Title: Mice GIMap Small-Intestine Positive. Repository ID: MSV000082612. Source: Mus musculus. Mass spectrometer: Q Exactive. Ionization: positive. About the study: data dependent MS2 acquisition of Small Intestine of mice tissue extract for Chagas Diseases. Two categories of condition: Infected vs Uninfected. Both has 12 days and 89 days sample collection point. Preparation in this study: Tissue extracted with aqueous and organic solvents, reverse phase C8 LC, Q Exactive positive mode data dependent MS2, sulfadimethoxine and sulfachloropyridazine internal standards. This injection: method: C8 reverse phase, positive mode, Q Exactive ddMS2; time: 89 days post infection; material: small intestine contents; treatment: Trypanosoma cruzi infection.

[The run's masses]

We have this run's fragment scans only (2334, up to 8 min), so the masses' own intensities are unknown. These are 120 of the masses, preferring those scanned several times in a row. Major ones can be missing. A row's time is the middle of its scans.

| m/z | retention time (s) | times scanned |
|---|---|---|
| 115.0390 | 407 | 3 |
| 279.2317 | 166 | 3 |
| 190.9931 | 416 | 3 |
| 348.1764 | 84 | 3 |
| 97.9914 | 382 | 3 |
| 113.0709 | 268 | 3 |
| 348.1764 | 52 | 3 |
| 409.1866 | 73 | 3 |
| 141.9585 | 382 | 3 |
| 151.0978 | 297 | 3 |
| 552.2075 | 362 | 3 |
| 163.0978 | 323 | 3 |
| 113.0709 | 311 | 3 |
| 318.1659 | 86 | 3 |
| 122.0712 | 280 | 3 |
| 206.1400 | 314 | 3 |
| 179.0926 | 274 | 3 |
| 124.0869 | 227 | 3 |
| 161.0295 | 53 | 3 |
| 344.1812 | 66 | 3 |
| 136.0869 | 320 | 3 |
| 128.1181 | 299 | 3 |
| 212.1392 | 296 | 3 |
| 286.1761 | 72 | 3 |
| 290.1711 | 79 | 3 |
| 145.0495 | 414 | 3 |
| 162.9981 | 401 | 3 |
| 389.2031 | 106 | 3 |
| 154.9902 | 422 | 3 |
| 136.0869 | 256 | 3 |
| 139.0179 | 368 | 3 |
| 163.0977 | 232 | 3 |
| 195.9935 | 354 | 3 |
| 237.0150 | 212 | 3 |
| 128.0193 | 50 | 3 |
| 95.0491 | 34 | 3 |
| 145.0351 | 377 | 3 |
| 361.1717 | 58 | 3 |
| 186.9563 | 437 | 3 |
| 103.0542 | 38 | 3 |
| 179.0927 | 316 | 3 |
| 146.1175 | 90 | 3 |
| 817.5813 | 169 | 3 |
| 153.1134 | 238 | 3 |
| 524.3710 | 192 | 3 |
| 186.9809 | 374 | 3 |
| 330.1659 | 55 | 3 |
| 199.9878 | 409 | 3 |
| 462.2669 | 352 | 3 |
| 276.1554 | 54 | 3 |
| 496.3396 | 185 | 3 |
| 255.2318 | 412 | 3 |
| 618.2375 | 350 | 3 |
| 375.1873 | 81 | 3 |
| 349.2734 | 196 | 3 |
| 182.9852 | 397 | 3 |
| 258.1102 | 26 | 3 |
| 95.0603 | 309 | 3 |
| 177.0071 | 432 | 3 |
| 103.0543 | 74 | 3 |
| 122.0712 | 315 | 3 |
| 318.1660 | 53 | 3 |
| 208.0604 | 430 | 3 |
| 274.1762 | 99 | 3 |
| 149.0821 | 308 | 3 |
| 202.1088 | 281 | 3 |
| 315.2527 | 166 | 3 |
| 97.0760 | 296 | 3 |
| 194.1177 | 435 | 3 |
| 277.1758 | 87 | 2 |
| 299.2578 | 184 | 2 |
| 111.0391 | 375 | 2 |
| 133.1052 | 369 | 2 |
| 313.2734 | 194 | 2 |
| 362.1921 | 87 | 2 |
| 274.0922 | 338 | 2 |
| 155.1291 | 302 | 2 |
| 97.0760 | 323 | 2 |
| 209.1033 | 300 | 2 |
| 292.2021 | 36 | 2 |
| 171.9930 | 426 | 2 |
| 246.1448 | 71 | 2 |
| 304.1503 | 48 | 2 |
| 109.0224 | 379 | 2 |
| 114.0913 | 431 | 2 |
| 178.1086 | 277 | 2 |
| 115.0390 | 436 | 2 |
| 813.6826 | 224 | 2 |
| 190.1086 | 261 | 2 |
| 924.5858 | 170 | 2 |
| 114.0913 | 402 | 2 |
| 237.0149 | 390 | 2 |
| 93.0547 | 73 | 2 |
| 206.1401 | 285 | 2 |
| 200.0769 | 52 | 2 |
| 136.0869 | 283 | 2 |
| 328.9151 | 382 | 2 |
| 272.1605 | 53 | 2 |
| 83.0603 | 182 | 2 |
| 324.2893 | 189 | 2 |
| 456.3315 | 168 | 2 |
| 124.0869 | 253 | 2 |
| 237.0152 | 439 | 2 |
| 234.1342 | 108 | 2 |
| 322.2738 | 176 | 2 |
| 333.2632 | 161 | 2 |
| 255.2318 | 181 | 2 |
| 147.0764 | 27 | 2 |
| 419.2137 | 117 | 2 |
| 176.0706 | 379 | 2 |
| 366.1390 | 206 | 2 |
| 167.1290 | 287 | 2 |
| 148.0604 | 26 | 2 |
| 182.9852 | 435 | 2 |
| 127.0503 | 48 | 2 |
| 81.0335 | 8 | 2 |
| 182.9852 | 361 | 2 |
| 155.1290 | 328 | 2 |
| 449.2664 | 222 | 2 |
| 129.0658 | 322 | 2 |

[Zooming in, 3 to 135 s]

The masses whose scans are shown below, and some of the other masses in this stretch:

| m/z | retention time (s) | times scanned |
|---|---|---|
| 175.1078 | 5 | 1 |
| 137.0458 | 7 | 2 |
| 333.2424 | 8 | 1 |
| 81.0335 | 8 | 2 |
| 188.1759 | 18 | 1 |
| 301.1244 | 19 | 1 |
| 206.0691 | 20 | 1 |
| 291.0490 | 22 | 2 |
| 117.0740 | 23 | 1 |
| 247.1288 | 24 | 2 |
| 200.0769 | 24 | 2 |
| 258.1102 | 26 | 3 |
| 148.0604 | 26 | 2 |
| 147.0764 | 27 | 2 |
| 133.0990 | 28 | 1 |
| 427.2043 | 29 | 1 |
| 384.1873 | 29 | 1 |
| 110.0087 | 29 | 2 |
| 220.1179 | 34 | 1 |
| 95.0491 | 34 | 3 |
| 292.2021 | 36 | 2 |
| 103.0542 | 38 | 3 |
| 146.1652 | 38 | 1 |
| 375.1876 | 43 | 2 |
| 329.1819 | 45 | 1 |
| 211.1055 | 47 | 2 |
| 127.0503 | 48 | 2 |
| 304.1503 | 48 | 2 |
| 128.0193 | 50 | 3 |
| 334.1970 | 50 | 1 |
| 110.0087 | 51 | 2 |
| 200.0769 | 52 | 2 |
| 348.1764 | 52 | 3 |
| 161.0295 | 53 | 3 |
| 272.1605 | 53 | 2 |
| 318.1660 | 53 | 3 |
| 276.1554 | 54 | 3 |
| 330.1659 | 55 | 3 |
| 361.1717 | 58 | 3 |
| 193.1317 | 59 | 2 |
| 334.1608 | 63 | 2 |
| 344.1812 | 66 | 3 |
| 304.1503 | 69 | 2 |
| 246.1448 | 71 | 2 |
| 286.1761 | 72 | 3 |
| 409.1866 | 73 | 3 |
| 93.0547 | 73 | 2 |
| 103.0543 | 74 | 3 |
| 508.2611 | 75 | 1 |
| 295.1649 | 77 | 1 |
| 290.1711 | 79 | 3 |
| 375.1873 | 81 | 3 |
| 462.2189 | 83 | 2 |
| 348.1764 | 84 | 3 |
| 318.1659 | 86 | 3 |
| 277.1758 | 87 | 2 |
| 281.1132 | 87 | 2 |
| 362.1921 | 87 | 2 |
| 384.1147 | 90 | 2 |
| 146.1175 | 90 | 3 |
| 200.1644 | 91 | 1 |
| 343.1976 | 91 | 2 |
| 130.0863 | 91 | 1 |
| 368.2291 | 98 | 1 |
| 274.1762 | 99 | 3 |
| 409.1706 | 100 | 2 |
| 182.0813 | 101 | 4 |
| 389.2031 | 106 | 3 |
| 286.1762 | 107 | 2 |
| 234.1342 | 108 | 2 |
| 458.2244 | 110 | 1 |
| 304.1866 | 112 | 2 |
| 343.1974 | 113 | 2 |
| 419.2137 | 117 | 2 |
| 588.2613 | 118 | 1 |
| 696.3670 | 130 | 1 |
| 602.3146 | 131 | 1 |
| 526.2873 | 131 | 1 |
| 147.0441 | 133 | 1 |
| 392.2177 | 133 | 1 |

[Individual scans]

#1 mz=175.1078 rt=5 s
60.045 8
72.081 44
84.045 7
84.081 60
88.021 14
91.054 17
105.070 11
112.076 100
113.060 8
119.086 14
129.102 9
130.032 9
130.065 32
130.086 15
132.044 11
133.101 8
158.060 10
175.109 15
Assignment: Likely formula C7H14N2O3 ([M+H]+, ion C7H15N2O3+).
Annotated peaks: 60.045 = C2H6NO+; 72.081 = C4H10N+; 84.045 = C4H6NO+ (C3H9NO2 lost); 84.081 = C5H10N+ (C2H5NO3 lost); 112.076 = C6H10NO+ (CH5NO2 lost); 113.060 = C6H9O2+ (CH6N2O lost); 129.102 = C6H13N2O+ (CH2O2 lost); 130.086 = C6H12NO2+ (CH3NO lost); 175.109 = C7H15N2O3+ precursor

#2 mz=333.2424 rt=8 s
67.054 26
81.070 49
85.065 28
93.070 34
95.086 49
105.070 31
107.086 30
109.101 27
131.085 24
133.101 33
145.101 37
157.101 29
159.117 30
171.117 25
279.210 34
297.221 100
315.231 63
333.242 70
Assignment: Likely formula C21H32O3 ([M+H]+, ion C21H33O3+). Likely class: Steroids and steroid derivatives.
Annotated peaks: 67.054 = C5H7+; 81.070 = C6H9+; 85.065 = C5H9O+; 93.070 = C7H9+; 95.086 = C7H11+; 105.070 = C8H9+; 107.086 = C8H11+; 109.101 = C8H13+; 131.085 = C10H11+; 133.101 = C10H13+; 145.101 = C11H13+; 157.101 = C12H13+; 159.117 = C12H15+; 171.117 = C13H15+; 279.210 = C21H27+ (3 H2O lost); 297.221 = C21H29O+ (2 H2O lost); 333.242 = C21H33O3+ precursor

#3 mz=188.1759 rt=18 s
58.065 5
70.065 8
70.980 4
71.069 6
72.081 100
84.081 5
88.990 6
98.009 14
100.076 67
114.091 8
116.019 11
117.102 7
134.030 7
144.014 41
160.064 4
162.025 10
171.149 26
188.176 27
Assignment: [M+H]+ of C9H21N3O, probably N1-Acetylspermidine, CC(=O)NCCCNCCCCN.
Candidates for C9H21N3O [M+H]+, with the chance of each: N1-Acetylspermidine, CC(=O)NCCCNCCCCN: 83%; none of these: 17%
Annotated peaks: 58.065 = C3H8N+; 70.065 = C4H8N+; 72.081 = C4H10N+; 84.081 = C5H10N+; 100.076 = C5H10NO+ (C4H12N2 lost); 114.091 = C6H12NO+ (C3H10N2 lost); 117.102 = C5H13N2O+ (C4H9N lost); 171.149 = C9H19N2O+ (NH3 lost); 188.176 = C9H22N3O+ precursor

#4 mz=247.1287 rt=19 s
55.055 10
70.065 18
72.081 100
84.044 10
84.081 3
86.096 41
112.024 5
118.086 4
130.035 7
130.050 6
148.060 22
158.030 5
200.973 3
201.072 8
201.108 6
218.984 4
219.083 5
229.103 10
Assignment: [M+H]+ of C10H18N2O5; probably Val-Glu, CC(C)C(N)C(=O)NC(CCC(=O)O)C(=O)O or a near isomer. Likely class: Carboxylic acids and derivatives.
Annotated peaks: 55.055 = C4H7+; 70.065 = C4H8N+; 72.081 = C4H10N+; 84.044 = C4H6NO+; 86.096 = C5H12N+; 112.024 = CH6NO5+; 130.050 = C5H8NO3+; 148.060 = C5H10NO4+ (C5H9NO lost)

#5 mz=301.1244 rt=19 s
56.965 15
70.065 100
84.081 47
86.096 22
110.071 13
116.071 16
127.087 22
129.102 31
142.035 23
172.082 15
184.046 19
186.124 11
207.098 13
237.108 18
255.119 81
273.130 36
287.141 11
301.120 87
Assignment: Neutral losses: CO to 273.130, CH2O2 to 255.119, CH2O2 + H2O to 237.108, C5H7NO3 to 172.082. Ranked ion formulas (unconfirmed): C9H21N2O9+, score 0.74. Top candidate: [M+H]+ of C9H20N2O9. If C9H21N2O9+: peaks explained: 273.130 C8H21N2O8+, 255.119 C8H19N2O7+, 237.108 C8H17N2O6+, 207.098 C7H15N2O5+, 184.046 C4H10NO7+, 142.035 C2H8NO6+, 129.102 C6H13N2O+, 127.087 C6H11N2O+, 116.071 C5H10NO2+, 86.096 C5H12N+, 84.081 C5H10N+, 70.065 C4H8N+. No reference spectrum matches.

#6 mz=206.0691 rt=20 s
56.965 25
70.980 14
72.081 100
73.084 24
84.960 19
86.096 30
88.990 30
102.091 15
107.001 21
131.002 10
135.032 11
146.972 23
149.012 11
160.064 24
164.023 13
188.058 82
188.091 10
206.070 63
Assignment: Neutral losses: H2O to 188.058, C3H6 to 164.023, CH2O2 to 160.064. Low-mass fragments fit 102.091 C5H12NO+, 86.096 C5H12N+, 72.081 C4H10N+. Ranked ion formulas (unconfirmed): C7H13ClN3O2+, score 0.10. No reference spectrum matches.

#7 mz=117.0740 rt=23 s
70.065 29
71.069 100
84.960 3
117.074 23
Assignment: Ion formula C5H10NO2+; adduct and structure open. What was isolated is the M+1 isotope of that ion.

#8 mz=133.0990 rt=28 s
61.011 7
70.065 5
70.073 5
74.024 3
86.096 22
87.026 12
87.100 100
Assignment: Low-mass fragments fit 86.096 C5H12N+, 70.065 C4H8N+. Formula: undetermined. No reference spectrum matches.

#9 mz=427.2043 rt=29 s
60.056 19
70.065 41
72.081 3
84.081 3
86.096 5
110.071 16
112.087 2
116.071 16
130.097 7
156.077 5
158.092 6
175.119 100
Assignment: Low-mass fragments fit 158.092 C6H12N3O2+, 130.097 C5H12N3O+, 116.071 C5H10NO2+, 110.071 C5H8N3+, 86.096 C5H12N+, 70.065 C4H8N+. Ranked ion formulas (unconfirmed): C16H27N8O6+, score 0.09. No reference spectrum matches.

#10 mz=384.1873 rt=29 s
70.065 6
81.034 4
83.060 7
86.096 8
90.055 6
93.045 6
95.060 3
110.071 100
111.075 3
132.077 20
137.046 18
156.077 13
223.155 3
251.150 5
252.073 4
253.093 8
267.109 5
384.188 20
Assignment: Tentatively CC(C)CC(NC(=O)C(N)Cc1cnc[nH]1)C(=O)NC(CC(=O)O)C(=O)O or a related isomer (C16H25N5O6, [M+H]+).
Candidates for C16H25N5O6 [M+H]+, with the chance of each: CC(C)CC(NC(=O)C(N)Cc1cnc[nH]1)C(=O)NC(CC(=O)O)C(=O)O: 11%; CCC(C)C(NC(=O)C(N)Cc1cnc[nH]1)C(=O)NC(CC(=O)O)C(=O)O: 6%; none of these: 83%
Annotated peaks: 70.065 = C4H8N+; 83.060 = C4H7N2+; 86.096 = C5H12N+; 90.055 = C3H8NO2+; 93.045 = C5H5N2+; 110.071 = C5H8N3+; 132.077 = C4H10N3O2+; 137.046 = C5H5N4O+; 156.077 = C6H10N3O2+; 251.150 = C12H19N4O2+; 252.073 = C9H10N5O4+; 253.093 = C10H13N4O4+; 267.109 = C11H15N4O4+; 384.188 = C16H26N5O6+ precursor

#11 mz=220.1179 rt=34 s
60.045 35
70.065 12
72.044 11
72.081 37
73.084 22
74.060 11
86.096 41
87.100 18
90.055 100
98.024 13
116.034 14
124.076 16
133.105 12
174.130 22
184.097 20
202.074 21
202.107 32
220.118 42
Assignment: [M+H]+ of C9H17NO5, probably pantothenic acid, CC(C)(CO)C(O)C(=O)NCCC(=O)O.
Candidates for C9H17NO5 [M+H]+, with the chance of each: pantothenic acid, CC(C)(CO)C(O)C(=O)NCCC(=O)O: 78%; none of these: 22%
Annotated peaks: 60.045 = C2H6NO+; 70.065 = C4H8N+; 72.044 = C3H6NO+; 72.081 = C4H10N+; 74.060 = C3H8NO+; 86.096 = C5H12N+; 90.055 = C3H8NO2+; 98.024 = C4H4NO2+; 116.034 = C4H6NO3+; 124.076 = C7H10NO+; 184.097 = C9H14NO3+ (2 H2O lost); 202.107 = C9H16NO4+ (H2O lost); 220.118 = C9H18NO5+ precursor

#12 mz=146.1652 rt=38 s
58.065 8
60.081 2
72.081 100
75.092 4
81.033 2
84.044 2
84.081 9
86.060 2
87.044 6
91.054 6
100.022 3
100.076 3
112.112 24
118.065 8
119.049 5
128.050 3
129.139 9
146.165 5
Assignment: spermidine, NCCCCNCCCN; C7H19N3, [M+H]+. No standard was run. Likely class: Organonitrogen compounds. This scan alone may not settle the call.
Candidates for C7H19N3 [M+H]+, with the chance of each: spermidine, NCCCCNCCCN: 91%; none of these: 9%
Annotated peaks: 58.065 = C3H8N+ (C4H12N2 lost); 72.081 = C4H10N+ (C3H10N2 lost); 75.092 = C3H11N2+ (C4H9N lost); 129.139 = C7H17N2+ (NH3 lost); 146.165 = C7H20N3+ precursor

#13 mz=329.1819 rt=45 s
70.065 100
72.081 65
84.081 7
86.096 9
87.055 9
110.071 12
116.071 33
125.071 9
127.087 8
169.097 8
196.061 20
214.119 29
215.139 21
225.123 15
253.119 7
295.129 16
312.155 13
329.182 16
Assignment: Tentatively Val-Asn-Pro, CC(C)C(N)C(=O)NC(CC(N)=O)C(=O)N1CCCC1C(=O)O or a related isomer (C14H24N4O5, [M+H]+).
Annotated peaks: 70.065 = C4H8N+; 72.081 = C4H10N+; 84.081 = C5H10N+; 86.096 = C5H12N+; 87.055 = C3H7N2O+; 110.071 = C5H8N3+; 116.071 = C5H10NO2+; 125.071 = C6H9N2O+; 127.087 = C6H11N2O+; 169.097 = C8H13N2O2+; 196.061 = C9H10NO4+; 214.119 = C9H16N3O3+; 215.139 = C10H19N2O3+; 225.123 = C11H17N2O3+; 253.119 = C12H17N2O4+ (C2H8N2O lost); 312.155 = C14H22N3O5+ (NH3 lost); 329.182 = C14H25N4O5+ precursor

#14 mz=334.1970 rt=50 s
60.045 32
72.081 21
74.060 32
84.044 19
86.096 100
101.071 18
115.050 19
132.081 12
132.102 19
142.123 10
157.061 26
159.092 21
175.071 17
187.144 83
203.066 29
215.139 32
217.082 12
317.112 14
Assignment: Likely formula C14H27N3O6 ([M+H]+, ion C14H28N3O6+).
Candidates for C14H27N3O6 [M+H]+, with the chance of each: Ile-Thr-Thr, CCC(C)C(N)C(=O)NC(C(=O)NC(C(=O)O)C(C)O)C(C)O: 18%; none of these: 82%
Annotated peaks: 60.045 = C2H6NO+; 72.081 = C4H10N+; 74.060 = C3H8NO+; 84.044 = C4H6NO+; 86.096 = C5H12N+; 101.071 = C4H9N2O+; 115.050 = C4H7N2O2+; 132.081 = C9H10N+; 132.102 = C6H14NO2+; 142.123 = C8H16NO+; 157.061 = C6H9N2O3+; 159.092 = C10H11N2+; 175.071 = C6H11N2O4+; 187.144 = C9H19N2O2+; 203.066 = C7H11N2O5+; 215.139 = C10H19N2O3+; 217.082 = C8H13N2O5+

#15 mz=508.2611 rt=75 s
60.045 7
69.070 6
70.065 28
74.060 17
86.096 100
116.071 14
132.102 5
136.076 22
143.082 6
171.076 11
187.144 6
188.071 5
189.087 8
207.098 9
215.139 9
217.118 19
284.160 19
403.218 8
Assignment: Likely formula C20H37N5O10 ([M+H]+, ion C20H38N5O10+).
Annotated peaks: 60.045 = C2H6NO+; 69.070 = C5H9+; 70.065 = C4H8N+; 74.060 = C3H8NO+; 86.096 = C5H12N+; 116.071 = C5H10NO2+; 132.102 = C6H14NO2+; 136.076 = C8H10NO+; 143.082 = C6H11N2O2+; 171.076 = C7H11N2O3+; 187.144 = C9H19N2O2+; 188.071 = C11H10NO2+; 189.087 = C7H13N2O4+; 207.098 = C7H15N2O5+; 215.139 = C10H19N2O3+; 217.118 = C9H17N2O4+; 284.160 = C13H22N3O4+; 403.218 = C17H31N4O7+

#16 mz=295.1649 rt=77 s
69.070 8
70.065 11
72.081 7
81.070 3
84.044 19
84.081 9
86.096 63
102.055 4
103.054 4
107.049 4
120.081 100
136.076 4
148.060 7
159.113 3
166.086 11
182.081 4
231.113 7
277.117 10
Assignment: Likely formula C15H22N2O4 ([M+H]+, ion C15H23N2O4+). Likely class: Carboxylic acids and derivatives.
Annotated peaks: 69.070 = C5H9+; 70.065 = C4H8N+; 72.081 = C4H10N+; 84.044 = C4H6NO+; 84.081 = C5H10N+; 86.096 = C5H12N+; 103.054 = C8H7+; 107.049 = C7H7O+; 120.081 = C8H10N+; 148.060 = C5H10NO4+; 166.086 = C9H12NO2+; 231.113 = C13H15N2O2+

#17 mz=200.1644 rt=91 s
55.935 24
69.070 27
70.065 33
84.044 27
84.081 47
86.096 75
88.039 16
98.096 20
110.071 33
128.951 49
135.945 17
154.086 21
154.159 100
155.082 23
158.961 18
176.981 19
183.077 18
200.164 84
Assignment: Tentative composition C11H22NO2+.
Annotated peaks: 69.070 = C5H9+; 70.065 = C4H8N+; 84.044 = C4H6NO+; 84.081 = C5H10N+; 86.096 = C5H12N+; 88.039 = C3H6NO2+; 98.096 = C6H12N+; 154.159 = C10H20N+ (CH2O2 lost); 200.164 = C11H22NO2+ precursor

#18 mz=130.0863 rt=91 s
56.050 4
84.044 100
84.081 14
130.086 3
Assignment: [M+H]+ of C6H11NO2; best candidate, uncertain: Pipecolic acid, O=C(O)C1CCCCN1. Likely class: Carboxylic acids and derivatives.
Candidates for C6H11NO2 [M+H]+, with the chance of each: Pipecolic acid, O=C(O)C1CCCCN1: 65%; none of these: 35%
Annotated peaks: 84.044 = C4H6NO+ (C2H6O lost); 84.081 = C5H10N+ (CH2O2 lost); 130.086 = C6H12NO2+ precursor

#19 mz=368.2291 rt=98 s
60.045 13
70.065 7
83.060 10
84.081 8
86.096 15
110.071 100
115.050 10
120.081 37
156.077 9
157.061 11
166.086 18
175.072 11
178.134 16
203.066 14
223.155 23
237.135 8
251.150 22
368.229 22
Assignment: Likely formula C17H29N5O4 ([M+H]+, ion C17H30N5O4+).
Candidates for C17H29N5O4 [M+H]+, with the chance of each: CC(C)CC(NC(=O)C(NC(=O)C(N)Cc1cnc[nH]1)C(C)C)C(=O)O: 12%; CCC(C)C(NC(=O)C(NC(=O)C(N)Cc1cnc[nH]1)C(C)C)C(=O)O: 9%; none of these: 79%
Annotated peaks: 60.045 = C2H6NO+; 70.065 = C4H8N+; 83.060 = C4H7N2+; 84.081 = C5H10N+; 86.096 = C5H12N+; 110.071 = C5H8N3+; 115.050 = C4H7N2O2+; 120.081 = C8H10N+; 156.077 = C6H10N3O2+; 157.061 = C6H9N2O3+; 166.086 = C9H12NO2+; 175.072 = C6H11N2O4+; 178.134 = C10H16N3+; 223.155 = C11H19N4O+; 237.135 = C11H17N4O2+; 251.150 = C12H19N4O2+; 368.229 = C17H30N5O4+ precursor

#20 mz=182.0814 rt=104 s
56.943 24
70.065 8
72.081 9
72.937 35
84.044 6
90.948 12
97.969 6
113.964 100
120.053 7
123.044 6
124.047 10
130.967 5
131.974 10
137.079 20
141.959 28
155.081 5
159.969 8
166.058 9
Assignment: Tentative composition C9H12NO3+. Much of the strong signal is not assigned to this ion.

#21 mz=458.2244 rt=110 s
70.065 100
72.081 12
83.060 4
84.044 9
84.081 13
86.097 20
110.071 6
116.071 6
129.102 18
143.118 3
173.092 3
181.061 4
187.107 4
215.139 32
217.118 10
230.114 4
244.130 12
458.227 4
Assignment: Ion formula C19H32N5O8+; adduct and structure open. This scan alone may not settle the call.
Annotated peaks: 70.065 = C4H8N+; 72.081 = C4H10N+; 83.060 = C4H7N2+; 84.044 = C4H6NO+; 84.081 = C5H10N+; 86.097 = C5H12N+; 110.071 = C5H8N3+; 116.071 = C5H10NO2+; 129.102 = C6H13N2O+; 215.139 = C10H19N2O3+; 217.118 = C9H17N2O4+; 244.130 = C10H18N3O4+; 458.227 = C19H32N5O8+ precursor

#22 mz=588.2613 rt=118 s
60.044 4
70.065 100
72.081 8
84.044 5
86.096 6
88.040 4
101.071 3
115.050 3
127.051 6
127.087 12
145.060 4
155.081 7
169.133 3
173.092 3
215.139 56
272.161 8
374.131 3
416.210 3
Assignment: Low-mass fragments fit 155.081 C7H11N2O2+, 127.087 C6H11N2O+, 127.051 C5H7N2O2+, 86.096 C5H12N+, 72.081 C4H10N+, 70.065 C4H8N+. Formula: undetermined. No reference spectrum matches.

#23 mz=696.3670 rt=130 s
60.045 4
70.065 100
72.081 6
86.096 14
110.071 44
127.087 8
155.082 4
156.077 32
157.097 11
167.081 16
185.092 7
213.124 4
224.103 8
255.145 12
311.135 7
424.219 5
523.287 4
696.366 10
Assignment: Tentative composition C30H50N9O10+.
Annotated peaks: 60.045 = C2H6NO+; 70.065 = C4H8N+; 72.081 = C4H10N+; 86.096 = C5H12N+; 110.071 = C5H8N3+; 127.087 = C6H11N2O+; 156.077 = C6H10N3O2+; 157.097 = C7H13N2O2+; 167.081 = C8H11N2O2+; 185.092 = C8H13N2O3+; 213.124 = C10H17N2O3+; 224.103 = C10H14N3O3+; 255.145 = C11H19N4O3+; 311.135 = C13H19N4O5+; 523.287 = C24H39N6O7+; 696.366 = C30H50N9O10+ precursor

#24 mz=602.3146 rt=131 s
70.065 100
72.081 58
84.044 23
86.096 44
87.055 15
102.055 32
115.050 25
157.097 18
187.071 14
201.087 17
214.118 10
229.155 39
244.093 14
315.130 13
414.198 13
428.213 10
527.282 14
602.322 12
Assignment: Likely formula C25H43N7O10 ([M+H]+, ion C25H44N7O10+). This scan alone may not settle the call.
Annotated peaks: 70.065 = C4H8N+; 72.081 = C4H10N+; 84.044 = C4H6NO+; 86.096 = C5H12N+; 87.055 = C3H7N2O+; 102.055 = C4H8NO2+; 115.050 = C4H7N2O2+; 157.097 = C7H13N2O2+; 187.071 = C7H11N2O4+; 201.087 = C8H13N2O4+; 214.118 = C9H16N3O3+; 229.155 = C11H21N2O3+; 244.093 = C9H14N3O5+; 315.130 = C12H19N4O6+; 414.198 = C17H28N5O7+; 428.213 = C18H30N5O7+; 527.282 = C23H39N6O8+ (C2H5NO2 lost)

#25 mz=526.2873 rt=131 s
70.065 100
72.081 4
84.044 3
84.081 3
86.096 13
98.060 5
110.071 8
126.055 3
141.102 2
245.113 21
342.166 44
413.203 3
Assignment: Tentatively CCC(C)C(N)C(=O)NC(C)C(=O)N1CCCC1C(=O)N1CCCC1C(=O)NC(CCC(=O)O)C(=O)O or a related isomer (C24H39N5O8, [M+H]+). Likely class: Polypeptides.
Candidates for C24H39N5O8 [M+H]+, with the chance of each: CCC(C)C(N)C(=O)NC(C)C(=O)N1CCCC1C(=O)N1CCCC1C(=O)NC(CCC(=O)O)C(=O)O: 21%; CC(C)CC(N)C(=O)NC(C)C(=O)N1CCCC1C(=O)N1CCCC1C(=O)NC(CCC(=O)O)C(=O)O (in silico): 3%; none of these: 76%
Annotated peaks: 70.065 = C4H8N+; 72.081 = C4H10N+; 86.096 = C5H12N+; 98.060 = C5H8NO+; 110.071 = C5H8N3+; 245.113 = C10H17N2O5+; 342.166 = C15H24N3O6+

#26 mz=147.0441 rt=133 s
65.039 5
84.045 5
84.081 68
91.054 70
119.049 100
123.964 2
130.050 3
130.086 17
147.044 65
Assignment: Neutral losses: CO to 119.049. Low-mass fragments fit 91.054 C7H7+, 84.081 C5H10N+. Formula: undetermined. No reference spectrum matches.

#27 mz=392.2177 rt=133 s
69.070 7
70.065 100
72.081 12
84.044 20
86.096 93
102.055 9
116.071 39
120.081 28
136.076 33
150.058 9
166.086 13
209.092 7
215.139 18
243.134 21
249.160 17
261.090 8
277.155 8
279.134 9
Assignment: Tentatively Ile-Tyr-Pro, CCC(C)C(N)C(=O)NC(Cc1ccc(O)cc1)C(=O)N1CCCC1C(=O)O or a related isomer (C20H29N3O5, [M+H]+). Likely class: Carboxylic acids and derivatives.
Candidates for C20H29N3O5 [M+H]+, with the chance of each: Ile-Tyr-Pro, CCC(C)C(N)C(=O)NC(Cc1ccc(O)cc1)C(=O)N1CCCC1C(=O)O: 11%; Leu-Tyr-Pro, CC(C)CC(N)C(=O)NC(Cc1ccc(O)cc1)C(=O)N1CCCC1C(=O)O: 9%; none of these: 80%
Annotated peaks: 69.070 = C5H9+; 70.065 = C4H8N+; 72.081 = C4H10N+; 84.044 = C4H6NO+; 86.096 = C5H12N+; 102.055 = C4H8NO2+; 116.071 = C5H10NO2+; 120.081 = C8H10N+; 136.076 = C8H10NO+; 166.086 = C9H12NO2+; 209.092 = C10H13N2O3+; 215.139 = C10H19N2O3+; 243.134 = C11H19N2O4+; 249.160 = C14H21N2O2+; 277.155 = C15H21N2O3+; 279.134 = C14H19N2O4+

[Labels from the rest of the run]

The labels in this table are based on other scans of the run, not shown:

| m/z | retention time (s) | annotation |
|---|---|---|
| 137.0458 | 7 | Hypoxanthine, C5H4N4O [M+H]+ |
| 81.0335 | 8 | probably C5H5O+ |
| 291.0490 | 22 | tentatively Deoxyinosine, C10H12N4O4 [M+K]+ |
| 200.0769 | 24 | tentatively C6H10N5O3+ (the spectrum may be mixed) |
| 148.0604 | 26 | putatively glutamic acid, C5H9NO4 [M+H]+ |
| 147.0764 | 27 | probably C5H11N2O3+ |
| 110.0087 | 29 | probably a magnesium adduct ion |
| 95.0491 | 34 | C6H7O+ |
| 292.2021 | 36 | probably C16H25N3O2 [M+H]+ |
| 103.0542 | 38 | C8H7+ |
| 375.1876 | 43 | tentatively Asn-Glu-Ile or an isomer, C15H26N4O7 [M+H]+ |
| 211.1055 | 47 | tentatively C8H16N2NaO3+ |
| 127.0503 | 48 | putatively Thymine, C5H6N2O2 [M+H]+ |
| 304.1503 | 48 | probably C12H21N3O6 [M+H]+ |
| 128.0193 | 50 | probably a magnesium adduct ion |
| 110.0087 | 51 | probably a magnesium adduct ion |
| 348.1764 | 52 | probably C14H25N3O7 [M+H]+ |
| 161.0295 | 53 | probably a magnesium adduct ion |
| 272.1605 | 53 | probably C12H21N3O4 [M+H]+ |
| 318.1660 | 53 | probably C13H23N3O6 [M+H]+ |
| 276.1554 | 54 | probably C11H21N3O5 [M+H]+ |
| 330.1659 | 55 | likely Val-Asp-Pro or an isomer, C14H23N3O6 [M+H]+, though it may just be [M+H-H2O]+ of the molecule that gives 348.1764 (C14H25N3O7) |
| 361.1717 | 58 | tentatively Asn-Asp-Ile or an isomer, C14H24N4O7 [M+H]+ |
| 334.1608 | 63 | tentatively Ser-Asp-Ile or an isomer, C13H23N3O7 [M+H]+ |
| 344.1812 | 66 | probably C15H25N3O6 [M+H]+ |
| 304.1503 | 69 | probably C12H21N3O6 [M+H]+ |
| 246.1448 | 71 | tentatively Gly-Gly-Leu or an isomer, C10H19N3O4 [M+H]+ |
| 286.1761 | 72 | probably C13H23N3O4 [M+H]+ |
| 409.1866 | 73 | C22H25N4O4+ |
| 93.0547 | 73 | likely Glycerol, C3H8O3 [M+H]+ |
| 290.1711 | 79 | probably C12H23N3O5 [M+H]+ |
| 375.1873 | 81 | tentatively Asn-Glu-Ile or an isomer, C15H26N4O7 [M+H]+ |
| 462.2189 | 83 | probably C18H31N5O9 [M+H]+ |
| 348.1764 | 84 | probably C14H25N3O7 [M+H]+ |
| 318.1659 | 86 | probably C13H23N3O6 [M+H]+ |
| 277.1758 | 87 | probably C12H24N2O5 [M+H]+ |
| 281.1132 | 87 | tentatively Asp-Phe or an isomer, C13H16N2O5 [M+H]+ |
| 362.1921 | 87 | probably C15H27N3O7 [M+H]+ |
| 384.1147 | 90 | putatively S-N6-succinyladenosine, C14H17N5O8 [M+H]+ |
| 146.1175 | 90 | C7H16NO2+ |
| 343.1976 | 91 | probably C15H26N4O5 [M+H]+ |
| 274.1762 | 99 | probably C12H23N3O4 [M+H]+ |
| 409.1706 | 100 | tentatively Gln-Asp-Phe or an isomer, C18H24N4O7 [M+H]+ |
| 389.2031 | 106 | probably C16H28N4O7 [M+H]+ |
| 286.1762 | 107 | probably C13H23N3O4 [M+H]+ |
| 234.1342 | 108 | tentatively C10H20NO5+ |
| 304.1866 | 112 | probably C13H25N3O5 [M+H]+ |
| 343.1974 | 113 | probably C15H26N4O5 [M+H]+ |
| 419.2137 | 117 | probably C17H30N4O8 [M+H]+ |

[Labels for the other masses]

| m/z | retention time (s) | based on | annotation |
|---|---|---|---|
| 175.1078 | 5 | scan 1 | probably C7H14N2O3 [M+H]+ |
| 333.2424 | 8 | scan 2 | probably C21H32O3 [M+H]+ |
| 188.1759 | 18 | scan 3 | likely N1-Acetylspermidine, C9H21N3O [M+H]+ |
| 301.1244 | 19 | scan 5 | not assigned |
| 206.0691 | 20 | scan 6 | not assigned |
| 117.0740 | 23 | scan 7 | perhaps an isotope peak of C5H10NO2+ |
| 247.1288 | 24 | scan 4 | likely Val-Glu or an isomer, C10H18N2O5 [M+H]+ |
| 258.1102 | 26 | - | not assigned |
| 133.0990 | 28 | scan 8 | not assigned |
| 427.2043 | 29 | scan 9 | not assigned |
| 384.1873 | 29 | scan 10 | tentatively CC(C)CC(NC(=O)C(N)Cc1cnc[nH]1)C(=O)NC(CC(=O)O)C(=O)O or an isomer, C16H25N5O6 [M+H]+ |
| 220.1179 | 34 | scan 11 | likely pantothenic acid, C9H17NO5 [M+H]+ |
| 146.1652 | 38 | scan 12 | likely spermidine, C7H19N3 [M+H]+ |
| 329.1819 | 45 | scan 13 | tentatively Val-Asn-Pro or an isomer, C14H24N4O5 [M+H]+ |
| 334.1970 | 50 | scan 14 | probably C14H27N3O6 [M+H]+ |
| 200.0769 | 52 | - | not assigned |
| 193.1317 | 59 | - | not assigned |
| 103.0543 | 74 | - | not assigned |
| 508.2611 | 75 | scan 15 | probably C20H37N5O10 [M+H]+ |
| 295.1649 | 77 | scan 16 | probably C15H22N2O4 [M+H]+ |
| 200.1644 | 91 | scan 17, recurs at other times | tentatively C11H22NO2+ (perhaps background, or a peak's tail) |
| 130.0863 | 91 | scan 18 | tentatively Pipecolic acid, C6H11NO2 [M+H]+ |
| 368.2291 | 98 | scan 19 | probably C17H29N5O4 [M+H]+ |
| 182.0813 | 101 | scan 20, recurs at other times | tentatively C9H12NO3+ (the spectrum may be mixed) (perhaps background, or a peak's tail) |
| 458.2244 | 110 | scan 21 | probably C19H32N5O8+ |
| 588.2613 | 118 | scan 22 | not assigned |
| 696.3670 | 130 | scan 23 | tentatively C30H50N9O10+ |
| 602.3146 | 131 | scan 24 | probably C25H43N7O10 [M+H]+ |
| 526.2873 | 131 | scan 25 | tentatively CCC(C)C(N)C(=O)NC(C)C(=O)N1CCCC1C(=O)N1CCCC1C(=O)NC(CCC(=O)O)C(=O)O or an isomer, C24H39N5O8 [M+H]+ |
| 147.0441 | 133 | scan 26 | not assigned |
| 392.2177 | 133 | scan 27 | tentatively Ile-Tyr-Pro or an isomer, C20H29N3O5 [M+H]+ |